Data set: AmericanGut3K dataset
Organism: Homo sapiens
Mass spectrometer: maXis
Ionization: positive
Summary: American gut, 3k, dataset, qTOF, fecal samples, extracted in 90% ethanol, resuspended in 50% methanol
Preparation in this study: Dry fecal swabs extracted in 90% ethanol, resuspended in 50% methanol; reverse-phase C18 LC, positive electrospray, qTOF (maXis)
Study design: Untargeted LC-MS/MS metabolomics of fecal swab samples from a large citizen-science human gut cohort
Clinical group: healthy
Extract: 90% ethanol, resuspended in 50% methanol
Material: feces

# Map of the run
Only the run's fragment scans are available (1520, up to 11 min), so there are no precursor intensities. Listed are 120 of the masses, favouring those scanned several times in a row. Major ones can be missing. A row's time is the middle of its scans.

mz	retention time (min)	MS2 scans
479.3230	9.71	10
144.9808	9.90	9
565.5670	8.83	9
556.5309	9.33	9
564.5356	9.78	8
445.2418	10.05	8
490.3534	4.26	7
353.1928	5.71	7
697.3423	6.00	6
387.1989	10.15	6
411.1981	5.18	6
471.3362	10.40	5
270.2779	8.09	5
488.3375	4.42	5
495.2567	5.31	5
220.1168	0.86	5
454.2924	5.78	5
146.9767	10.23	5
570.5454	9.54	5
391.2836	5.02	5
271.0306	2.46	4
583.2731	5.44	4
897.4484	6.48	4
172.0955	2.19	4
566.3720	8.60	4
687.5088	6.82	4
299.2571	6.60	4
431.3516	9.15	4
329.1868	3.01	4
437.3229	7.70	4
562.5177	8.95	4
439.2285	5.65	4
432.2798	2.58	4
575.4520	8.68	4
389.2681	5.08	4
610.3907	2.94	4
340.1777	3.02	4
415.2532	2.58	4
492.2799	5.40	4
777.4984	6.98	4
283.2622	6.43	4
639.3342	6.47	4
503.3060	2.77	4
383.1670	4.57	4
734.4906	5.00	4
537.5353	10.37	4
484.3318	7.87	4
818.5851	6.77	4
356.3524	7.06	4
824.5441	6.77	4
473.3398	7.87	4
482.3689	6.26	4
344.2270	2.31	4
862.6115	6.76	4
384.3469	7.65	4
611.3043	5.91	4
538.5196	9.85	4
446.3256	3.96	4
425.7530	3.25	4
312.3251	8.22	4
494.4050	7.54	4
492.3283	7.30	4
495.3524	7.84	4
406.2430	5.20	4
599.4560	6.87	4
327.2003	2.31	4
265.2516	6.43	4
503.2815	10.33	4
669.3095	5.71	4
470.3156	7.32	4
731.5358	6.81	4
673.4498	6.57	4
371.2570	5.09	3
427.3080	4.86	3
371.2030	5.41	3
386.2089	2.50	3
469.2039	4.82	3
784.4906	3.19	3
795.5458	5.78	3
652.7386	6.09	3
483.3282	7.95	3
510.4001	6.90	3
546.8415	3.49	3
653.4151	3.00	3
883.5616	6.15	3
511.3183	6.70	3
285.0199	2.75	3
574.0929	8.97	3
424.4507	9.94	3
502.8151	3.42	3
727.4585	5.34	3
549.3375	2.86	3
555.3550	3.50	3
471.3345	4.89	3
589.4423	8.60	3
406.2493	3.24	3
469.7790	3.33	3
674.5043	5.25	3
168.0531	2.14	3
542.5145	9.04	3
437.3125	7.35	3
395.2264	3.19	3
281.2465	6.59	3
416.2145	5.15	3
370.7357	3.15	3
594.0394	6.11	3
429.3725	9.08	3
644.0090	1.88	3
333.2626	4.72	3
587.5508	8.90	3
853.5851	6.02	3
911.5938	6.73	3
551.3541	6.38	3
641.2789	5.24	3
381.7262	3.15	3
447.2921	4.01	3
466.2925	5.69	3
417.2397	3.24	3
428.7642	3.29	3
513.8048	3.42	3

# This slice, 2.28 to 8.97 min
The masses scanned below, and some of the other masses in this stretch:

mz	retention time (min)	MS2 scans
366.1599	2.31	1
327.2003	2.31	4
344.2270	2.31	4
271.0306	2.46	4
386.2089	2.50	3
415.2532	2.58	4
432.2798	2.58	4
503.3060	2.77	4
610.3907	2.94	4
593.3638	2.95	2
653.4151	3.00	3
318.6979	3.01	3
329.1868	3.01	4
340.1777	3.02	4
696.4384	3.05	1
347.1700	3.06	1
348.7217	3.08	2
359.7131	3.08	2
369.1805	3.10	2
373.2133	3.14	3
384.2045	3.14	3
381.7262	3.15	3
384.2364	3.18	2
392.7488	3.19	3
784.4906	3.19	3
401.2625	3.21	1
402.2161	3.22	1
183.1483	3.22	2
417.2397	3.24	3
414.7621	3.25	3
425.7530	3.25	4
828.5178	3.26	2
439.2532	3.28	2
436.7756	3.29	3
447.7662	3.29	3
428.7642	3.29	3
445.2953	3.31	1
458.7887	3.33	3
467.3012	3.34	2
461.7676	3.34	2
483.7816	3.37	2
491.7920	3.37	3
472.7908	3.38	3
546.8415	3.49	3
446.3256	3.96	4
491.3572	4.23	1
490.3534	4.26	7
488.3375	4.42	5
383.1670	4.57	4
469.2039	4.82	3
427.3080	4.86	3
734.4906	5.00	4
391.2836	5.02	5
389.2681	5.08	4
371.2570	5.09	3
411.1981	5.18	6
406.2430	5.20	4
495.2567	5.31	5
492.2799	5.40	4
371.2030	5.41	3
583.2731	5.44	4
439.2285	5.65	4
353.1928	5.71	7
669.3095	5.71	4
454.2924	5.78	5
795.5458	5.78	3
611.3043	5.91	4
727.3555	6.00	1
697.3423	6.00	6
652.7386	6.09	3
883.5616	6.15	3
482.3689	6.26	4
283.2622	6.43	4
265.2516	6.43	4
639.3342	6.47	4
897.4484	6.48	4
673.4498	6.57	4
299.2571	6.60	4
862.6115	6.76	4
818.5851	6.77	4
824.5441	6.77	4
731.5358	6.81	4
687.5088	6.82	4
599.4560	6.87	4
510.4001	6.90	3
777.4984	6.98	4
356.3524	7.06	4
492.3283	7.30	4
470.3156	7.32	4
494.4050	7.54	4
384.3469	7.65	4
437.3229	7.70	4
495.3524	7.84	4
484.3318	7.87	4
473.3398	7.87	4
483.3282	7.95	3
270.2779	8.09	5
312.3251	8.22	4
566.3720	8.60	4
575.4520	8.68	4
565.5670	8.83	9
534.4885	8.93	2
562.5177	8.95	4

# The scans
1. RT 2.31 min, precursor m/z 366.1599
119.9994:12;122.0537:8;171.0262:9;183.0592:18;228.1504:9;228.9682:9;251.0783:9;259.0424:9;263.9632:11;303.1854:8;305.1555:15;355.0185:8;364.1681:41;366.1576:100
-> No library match. No confident formula.

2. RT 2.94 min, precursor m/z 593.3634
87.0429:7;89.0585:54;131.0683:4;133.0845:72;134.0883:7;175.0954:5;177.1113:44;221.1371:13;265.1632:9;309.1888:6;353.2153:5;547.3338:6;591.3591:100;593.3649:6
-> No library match. No confident formula. By mass alone: 89.0585 C4H9O2+, 87.0429 C4H7O2+. Possible markers: 89.0585 (polyethylene glycol unit).

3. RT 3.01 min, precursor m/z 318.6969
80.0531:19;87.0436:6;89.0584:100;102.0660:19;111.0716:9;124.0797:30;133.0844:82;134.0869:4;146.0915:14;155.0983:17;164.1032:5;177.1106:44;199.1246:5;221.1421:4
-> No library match. No confident formula. By mass alone: 87.0436 C4H7O2+.

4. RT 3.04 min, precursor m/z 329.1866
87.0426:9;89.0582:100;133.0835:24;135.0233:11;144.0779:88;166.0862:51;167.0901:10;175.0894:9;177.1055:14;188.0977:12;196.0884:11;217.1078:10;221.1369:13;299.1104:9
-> Tentative composition C19H25N2O3+.

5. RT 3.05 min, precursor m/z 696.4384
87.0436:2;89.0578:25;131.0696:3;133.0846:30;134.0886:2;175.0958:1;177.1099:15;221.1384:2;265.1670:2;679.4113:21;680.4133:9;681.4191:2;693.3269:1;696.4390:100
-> Likely HO-PEG15-OH, OCCOCCOCCOCCOCCOCCOCCOCCOCCOCCOCCOCCOCCOCCOCCO (C30H62O16, [M+NH4]+). A better scan would help confirm this. Confidence 0.80.
Annotated peaks: 87.0436 = C4H7O2+ | 131.0696 = C6H11O3+ | 133.0846 = C6H13O3+ | 175.0958 = C8H15O4+ | 221.1384 = C10H21O5+ | 679.4113 = C30H63O16+ | 696.4390 = C30H66NO16+ (precursor)
Candidates for C30H62O16 [M+NH4]+, with the chance of each: HO-PEG15-OH, OCCOCCOCCOCCOCCOCCOCCOCCOCCOCCOCCOCCOCCOCCOCCO 80% | not listed 20%

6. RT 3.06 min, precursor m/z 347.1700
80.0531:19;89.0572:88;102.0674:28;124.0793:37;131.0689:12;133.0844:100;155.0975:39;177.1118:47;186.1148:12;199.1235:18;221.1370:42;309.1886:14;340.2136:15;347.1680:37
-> Tentative composition C16H27O8+. A better scan would help confirm this. Some main peaks are unassigned, so the spectrum may be mixed.

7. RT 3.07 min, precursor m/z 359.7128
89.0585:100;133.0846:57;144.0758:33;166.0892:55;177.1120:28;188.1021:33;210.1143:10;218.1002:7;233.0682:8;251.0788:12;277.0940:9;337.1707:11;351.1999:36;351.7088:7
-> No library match. No confident formula. By mass alone: 144.0758 C5H10N3O2+, 89.0585 C4H9O2+. Possible markers: 89.0585 (polyethylene glycol unit).

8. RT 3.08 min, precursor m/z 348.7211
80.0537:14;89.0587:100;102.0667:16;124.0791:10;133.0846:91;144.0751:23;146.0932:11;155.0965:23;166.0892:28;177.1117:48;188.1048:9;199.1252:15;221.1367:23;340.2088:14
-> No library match. No confident formula. By mass alone: 89.0587 C4H9O2+. Possible markers: 89.0587 (polyethylene glycol unit).

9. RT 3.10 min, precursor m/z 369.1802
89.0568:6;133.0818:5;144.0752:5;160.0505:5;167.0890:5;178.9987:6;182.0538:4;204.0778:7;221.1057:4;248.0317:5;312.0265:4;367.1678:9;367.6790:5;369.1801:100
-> Tentative composition C21H25N2O4+.

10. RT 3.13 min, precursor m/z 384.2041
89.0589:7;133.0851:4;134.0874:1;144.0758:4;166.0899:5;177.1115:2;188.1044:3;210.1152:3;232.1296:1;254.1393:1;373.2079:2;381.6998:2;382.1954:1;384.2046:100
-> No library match. No confident formula. By mass alone: 144.0758 C5H10N3O2+, 89.0589 C4H9O2+. Possible markers: 89.0589 (polyethylene glycol unit).

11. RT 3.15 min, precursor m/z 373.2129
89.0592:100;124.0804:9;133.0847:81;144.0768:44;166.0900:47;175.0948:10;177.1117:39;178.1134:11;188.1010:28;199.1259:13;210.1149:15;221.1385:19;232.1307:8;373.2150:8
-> Reads as magnesium adduct ion (MgC11H33N4O8+). Confidence 0.58.

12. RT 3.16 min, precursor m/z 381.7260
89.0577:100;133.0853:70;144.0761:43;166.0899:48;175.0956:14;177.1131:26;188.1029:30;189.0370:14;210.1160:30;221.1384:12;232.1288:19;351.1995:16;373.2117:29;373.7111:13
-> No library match. No confident formula. By mass alone: 144.0761 C5H10N3O2+.

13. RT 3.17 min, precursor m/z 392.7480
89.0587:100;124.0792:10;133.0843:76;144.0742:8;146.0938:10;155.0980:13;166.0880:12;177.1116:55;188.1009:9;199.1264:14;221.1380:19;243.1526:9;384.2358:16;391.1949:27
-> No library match. No confident formula. By mass alone: 89.0587 C4H9O2+. Possible markers: 89.0587 (polyethylene glycol unit).

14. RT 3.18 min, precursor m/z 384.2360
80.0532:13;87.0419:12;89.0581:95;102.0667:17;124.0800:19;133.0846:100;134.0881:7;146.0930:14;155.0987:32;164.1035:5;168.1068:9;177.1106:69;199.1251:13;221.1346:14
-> Tentative composition C20H34NO6+. A better scan would help confirm this. Confidence 0.68.
Annotated peaks: 133.0846 = C6H13O3+ | 177.1106 = C8H17O4+

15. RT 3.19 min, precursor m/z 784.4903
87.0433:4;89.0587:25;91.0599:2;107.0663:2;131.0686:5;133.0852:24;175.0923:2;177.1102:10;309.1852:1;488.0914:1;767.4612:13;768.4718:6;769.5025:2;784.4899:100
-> Likely HO-PEG17-OH, OCCOCCOCCOCCOCCOCCOCCOCCOCCOCCOCCOCCOCCOCCOCCOCCOCCO (C34H70O18, [M+NH4]+). A better scan would help confirm this. Confidence 0.78.
Annotated peaks: 87.0433 = C4H7O2+ | 89.0587 = C4H9O2+ | 133.0852 = C6H13O3+ | 309.1852 = C21H25O2+ | 767.4612 = C34H71O18+ | 784.4899 = C34H74NO18+ (precursor)
Candidates for C34H70O18 [M+NH4]+, with the chance of each: HO-PEG17-OH, OCCOCCOCCOCCOCCOCCOCCOCCOCCOCCOCCOCCOCCOCCOCCOCCOCCO 78% | not listed 22%

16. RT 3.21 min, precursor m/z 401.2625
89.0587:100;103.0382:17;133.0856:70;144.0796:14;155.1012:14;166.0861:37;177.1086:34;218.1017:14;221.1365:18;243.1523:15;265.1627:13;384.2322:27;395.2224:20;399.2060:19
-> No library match. No confident formula. By mass alone: 103.0382 C4H7O3+, 89.0587 C4H9O2+. Possible markers: 89.0587 (polyethylene glycol unit).

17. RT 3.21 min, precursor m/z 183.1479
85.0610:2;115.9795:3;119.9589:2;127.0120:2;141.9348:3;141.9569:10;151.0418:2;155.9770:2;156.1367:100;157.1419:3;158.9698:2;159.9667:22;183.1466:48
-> Tentative composition C10H19N2O+. A better scan would help confirm this. Some main peaks are unassigned, so the spectrum may be mixed.

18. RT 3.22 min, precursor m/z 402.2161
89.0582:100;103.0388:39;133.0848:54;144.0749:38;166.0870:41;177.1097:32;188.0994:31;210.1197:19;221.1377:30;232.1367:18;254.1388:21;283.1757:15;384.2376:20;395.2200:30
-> Reads as magnesium adduct ion (MgC12H34N4O9+). Confidence 0.68.

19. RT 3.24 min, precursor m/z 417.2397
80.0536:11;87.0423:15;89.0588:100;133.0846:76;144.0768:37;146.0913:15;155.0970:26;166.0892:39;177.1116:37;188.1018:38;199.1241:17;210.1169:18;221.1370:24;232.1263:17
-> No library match. No confident formula. By mass alone: 146.0913 C5H12N3O2+, 89.0588 C4H9O2+. Possible markers: 89.0588 (polyethylene glycol unit).

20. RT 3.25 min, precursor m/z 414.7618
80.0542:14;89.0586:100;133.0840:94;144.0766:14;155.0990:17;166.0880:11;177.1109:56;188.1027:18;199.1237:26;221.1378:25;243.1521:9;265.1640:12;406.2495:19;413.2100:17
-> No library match. No confident formula. By mass alone: 89.0586 C4H9O2+. Possible markers: 89.0586 (polyethylene glycol unit).

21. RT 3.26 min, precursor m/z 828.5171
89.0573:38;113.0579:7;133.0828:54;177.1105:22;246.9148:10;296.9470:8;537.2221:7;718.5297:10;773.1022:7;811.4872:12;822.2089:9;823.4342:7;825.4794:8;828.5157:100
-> Tentative composition C36H78NO19+. A better scan would help confirm this.

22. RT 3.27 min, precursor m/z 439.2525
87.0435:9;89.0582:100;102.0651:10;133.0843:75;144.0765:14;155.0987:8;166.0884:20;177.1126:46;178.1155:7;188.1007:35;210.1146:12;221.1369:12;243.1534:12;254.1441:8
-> Tentative composition C20H39O10+. This ion alone may not settle the call. Some main peaks are unassigned, so the spectrum may be mixed.

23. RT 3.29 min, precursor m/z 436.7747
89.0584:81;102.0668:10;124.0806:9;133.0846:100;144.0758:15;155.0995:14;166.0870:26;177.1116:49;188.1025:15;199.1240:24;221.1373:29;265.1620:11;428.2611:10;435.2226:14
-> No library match. No confident formula. By mass alone: 166.0870 C9H12NO2+, 144.0758 C5H10N3O2+.

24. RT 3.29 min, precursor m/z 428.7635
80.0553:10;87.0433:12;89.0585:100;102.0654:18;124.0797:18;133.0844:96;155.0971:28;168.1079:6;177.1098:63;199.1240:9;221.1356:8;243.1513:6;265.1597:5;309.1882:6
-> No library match. No confident formula. By mass alone: 102.0654 C3H8N3O+, 89.0585 C4H9O2+, 87.0433 C4H7O2+. Possible markers: 89.0585 (polyethylene glycol unit).

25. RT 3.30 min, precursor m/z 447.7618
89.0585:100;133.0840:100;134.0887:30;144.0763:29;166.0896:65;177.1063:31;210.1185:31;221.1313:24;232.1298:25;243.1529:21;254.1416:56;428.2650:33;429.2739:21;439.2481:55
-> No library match. No confident formula. By mass alone: 89.0585 C4H9O2+. Possible markers: 89.0585 (polyethylene glycol unit).

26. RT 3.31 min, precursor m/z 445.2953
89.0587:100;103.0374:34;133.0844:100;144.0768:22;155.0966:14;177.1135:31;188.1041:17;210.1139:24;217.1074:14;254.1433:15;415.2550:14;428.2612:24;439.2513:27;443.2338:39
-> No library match. No confident formula. By mass alone: 89.0587 C4H9O2+. Possible markers: 89.0587 (polyethylene glycol unit).

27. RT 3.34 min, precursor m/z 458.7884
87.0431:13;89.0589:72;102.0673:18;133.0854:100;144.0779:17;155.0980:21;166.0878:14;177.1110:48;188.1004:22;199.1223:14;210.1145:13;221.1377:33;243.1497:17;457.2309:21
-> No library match. No confident formula. By mass alone: 89.0589 C4H9O2+, 87.0431 C4H7O2+. Possible markers: 89.0589 (polyethylene glycol unit).

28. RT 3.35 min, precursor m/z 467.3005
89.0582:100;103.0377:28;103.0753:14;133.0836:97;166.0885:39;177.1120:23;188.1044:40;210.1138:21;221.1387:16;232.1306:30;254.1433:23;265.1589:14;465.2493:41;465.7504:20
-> Tentative composition C26H43O7+. Some main peaks are unassigned, so the spectrum may be mixed.

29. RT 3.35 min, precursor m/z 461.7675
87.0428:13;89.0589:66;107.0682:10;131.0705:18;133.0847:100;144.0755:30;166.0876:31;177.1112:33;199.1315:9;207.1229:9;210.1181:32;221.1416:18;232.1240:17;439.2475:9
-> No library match. No confident formula. By mass alone: 144.0755 C5H10N3O2+, 131.0705 C6H11O3+, 89.0589 C4H9O2+, 87.0428 C4H7O2+. Possible markers: 89.0589 (polyethylene glycol unit).

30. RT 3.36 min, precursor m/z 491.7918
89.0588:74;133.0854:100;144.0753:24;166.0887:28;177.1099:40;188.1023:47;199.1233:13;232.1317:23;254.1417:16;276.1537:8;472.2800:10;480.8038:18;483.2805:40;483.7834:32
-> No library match. No confident formula. By mass alone: 89.0588 C4H9O2+. Possible markers: 89.0588 (polyethylene glycol unit).

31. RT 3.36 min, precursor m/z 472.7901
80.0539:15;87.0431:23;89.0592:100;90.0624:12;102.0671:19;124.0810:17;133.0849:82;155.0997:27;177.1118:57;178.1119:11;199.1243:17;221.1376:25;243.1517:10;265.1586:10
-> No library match. No confident formula. By mass alone: 89.0592 C4H9O2+, 87.0431 C4H7O2+. Possible markers: 89.0592 (polyethylene glycol unit).

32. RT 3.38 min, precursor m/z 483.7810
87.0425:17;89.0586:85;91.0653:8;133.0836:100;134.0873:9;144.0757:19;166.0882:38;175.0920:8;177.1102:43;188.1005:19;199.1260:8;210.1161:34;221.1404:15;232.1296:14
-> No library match. No confident formula. By mass alone: 144.0757 C5H10N3O2+, 89.0586 C4H9O2+. Possible markers: 89.0586 (polyethylene glycol unit).

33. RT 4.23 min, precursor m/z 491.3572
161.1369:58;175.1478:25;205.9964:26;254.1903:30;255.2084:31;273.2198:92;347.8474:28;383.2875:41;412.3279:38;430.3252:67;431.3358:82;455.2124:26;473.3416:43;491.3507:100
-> Tentative composition C29H48NO5+. The selected precursor is its M+1 isotope peak.

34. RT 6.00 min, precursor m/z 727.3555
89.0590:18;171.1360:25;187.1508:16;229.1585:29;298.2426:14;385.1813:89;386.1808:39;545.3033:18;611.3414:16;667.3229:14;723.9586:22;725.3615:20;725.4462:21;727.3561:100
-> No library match. No confident formula. By mass alone: 89.0590 C4H9O2+. Possible markers: 89.0590 (polyethylene glycol unit).

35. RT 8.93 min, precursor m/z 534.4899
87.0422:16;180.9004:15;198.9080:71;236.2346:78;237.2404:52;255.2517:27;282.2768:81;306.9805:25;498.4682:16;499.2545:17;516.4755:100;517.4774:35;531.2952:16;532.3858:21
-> Tentative composition C34H64NO3+. Some main peaks are unassigned, so the spectrum may be mixed.

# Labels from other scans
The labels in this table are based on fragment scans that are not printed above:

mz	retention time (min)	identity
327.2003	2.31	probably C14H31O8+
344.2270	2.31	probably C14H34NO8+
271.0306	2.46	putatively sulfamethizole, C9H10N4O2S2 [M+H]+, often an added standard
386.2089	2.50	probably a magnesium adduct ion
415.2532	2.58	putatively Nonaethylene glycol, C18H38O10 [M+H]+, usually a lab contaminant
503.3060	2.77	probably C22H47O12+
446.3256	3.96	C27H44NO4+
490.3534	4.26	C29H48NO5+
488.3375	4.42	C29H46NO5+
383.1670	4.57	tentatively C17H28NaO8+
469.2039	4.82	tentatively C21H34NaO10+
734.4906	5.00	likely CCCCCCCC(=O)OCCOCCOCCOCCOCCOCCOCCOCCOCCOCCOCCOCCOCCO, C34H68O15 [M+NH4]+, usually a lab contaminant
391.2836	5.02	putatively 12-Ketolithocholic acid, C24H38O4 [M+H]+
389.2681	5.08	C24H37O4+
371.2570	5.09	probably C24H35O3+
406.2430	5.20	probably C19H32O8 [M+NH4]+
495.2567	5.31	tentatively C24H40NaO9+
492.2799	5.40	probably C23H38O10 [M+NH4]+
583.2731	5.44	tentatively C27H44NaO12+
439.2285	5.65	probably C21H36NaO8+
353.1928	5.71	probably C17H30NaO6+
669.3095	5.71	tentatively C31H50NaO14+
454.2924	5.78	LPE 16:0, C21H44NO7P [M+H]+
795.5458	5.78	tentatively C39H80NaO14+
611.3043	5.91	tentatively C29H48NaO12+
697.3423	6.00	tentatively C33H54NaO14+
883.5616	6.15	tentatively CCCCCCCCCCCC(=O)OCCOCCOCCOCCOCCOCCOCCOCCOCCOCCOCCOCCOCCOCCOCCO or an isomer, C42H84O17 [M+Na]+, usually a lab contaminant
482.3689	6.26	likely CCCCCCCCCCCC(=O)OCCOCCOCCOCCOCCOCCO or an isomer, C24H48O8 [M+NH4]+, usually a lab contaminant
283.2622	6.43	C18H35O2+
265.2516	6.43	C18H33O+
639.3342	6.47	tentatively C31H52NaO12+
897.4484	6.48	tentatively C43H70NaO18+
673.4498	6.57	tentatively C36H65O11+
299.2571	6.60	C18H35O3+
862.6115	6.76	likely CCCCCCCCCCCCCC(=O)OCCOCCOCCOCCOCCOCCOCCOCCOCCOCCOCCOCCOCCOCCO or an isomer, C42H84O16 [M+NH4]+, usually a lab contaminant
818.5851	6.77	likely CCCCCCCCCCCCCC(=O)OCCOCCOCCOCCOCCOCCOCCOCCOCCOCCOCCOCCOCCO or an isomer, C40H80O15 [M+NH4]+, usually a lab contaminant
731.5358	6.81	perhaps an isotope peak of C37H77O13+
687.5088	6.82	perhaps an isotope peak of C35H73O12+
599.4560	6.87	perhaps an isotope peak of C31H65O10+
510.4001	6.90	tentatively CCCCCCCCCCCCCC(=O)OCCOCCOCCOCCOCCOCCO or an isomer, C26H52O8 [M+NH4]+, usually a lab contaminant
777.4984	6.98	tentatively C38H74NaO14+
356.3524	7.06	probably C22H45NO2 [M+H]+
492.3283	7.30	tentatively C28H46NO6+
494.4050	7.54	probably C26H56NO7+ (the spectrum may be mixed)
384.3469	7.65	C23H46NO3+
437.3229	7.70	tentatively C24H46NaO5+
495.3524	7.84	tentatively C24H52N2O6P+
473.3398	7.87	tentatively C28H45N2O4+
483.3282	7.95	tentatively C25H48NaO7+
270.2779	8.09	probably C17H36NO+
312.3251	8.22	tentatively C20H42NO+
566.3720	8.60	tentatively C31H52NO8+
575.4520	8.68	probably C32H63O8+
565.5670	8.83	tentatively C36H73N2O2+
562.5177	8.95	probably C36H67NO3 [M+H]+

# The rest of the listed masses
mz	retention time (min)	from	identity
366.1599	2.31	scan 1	unknown
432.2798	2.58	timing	probably [M+NH4]+ of the molecule that gives 415.2532 (putatively Nonaethylene glycol), usually a lab contaminant
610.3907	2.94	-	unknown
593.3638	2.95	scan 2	unknown
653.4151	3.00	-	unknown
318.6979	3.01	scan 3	unknown
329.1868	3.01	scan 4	tentatively C19H25N2O3+
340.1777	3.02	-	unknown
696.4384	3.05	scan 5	likely HO-PEG15-OH, C30H62O16 [M+NH4]+, usually a lab contaminant
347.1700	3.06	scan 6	tentatively C16H27O8+ (the spectrum may be mixed)
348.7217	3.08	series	likely an ethoxylated polymer, one of a series with steps of C2H4O
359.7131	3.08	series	likely an ethoxylated polymer, one of a series with steps of C2H4O
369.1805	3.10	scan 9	tentatively C21H25N2O4+
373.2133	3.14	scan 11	probably a magnesium adduct ion
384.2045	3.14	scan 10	unknown
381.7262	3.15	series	likely an ethoxylated polymer, one of a series with steps of C2H4O
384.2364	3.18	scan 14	tentatively C20H34NO6+
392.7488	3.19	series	likely an ethoxylated polymer, one of a series with steps of C2H4O
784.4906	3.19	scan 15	likely HO-PEG17-OH, C34H70O18 [M+NH4]+, usually a lab contaminant
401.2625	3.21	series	likely an ethoxylated polymer, one of a series with steps of C2H4O
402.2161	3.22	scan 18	probably a magnesium adduct ion
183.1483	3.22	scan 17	tentatively C10H19N2O+ (the spectrum may be mixed)
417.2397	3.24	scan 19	unknown
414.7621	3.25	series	likely an ethoxylated polymer, one of a series with steps of C2H4O
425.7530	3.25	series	likely an ethoxylated polymer, one of a series with steps of C2H4O
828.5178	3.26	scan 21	tentatively C36H78NO19+
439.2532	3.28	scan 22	tentatively C20H39O10+ (the spectrum may be mixed)
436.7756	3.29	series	likely an ethoxylated polymer, one of a series with steps of C2H4O
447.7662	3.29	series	likely an ethoxylated polymer, one of a series with steps of C2H4O
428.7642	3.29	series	likely an ethoxylated polymer, one of a series with steps of C2H4O
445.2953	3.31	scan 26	unknown
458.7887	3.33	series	likely an ethoxylated polymer, one of a series with steps of C2H4O
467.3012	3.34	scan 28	tentatively C26H43O7+ (the spectrum may be mixed), in a PEG-type series, so probably a contaminant
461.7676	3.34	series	likely an ethoxylated polymer, one of a series with steps of C2H4O
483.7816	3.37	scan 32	unknown
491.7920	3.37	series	likely an ethoxylated polymer, one of a series with steps of C2H4O
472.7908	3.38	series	likely an ethoxylated polymer, one of a series with steps of C2H4O
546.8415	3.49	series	likely an ethoxylated polymer, one of a series with steps of C2H4O
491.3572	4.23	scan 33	perhaps an isotope peak of C29H48NO5+
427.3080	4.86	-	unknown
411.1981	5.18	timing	probably [M+Na]+ of the molecule that gives 406.2430 (C19H32O8)
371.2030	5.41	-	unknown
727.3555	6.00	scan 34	unknown
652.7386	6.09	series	likely an ethoxylated polymer, one of a series with steps of C2H4O
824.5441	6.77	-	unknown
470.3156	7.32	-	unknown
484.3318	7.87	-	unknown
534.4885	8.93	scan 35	tentatively C34H64NO3+ (the spectrum may be mixed)

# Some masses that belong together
- At 2.58 min, 2 masses probably come from one molecule, putatively Nonaethylene glycol (C18H38O10), usually a lab contaminant: 415.2532 [M+H]+ and 432.2798 [M+NH4]+.
- At 5.20 min, 2 masses probably come from one molecule, C19H32O8: 406.2430 [M+NH4]+ and 411.1981 [M+Na]+.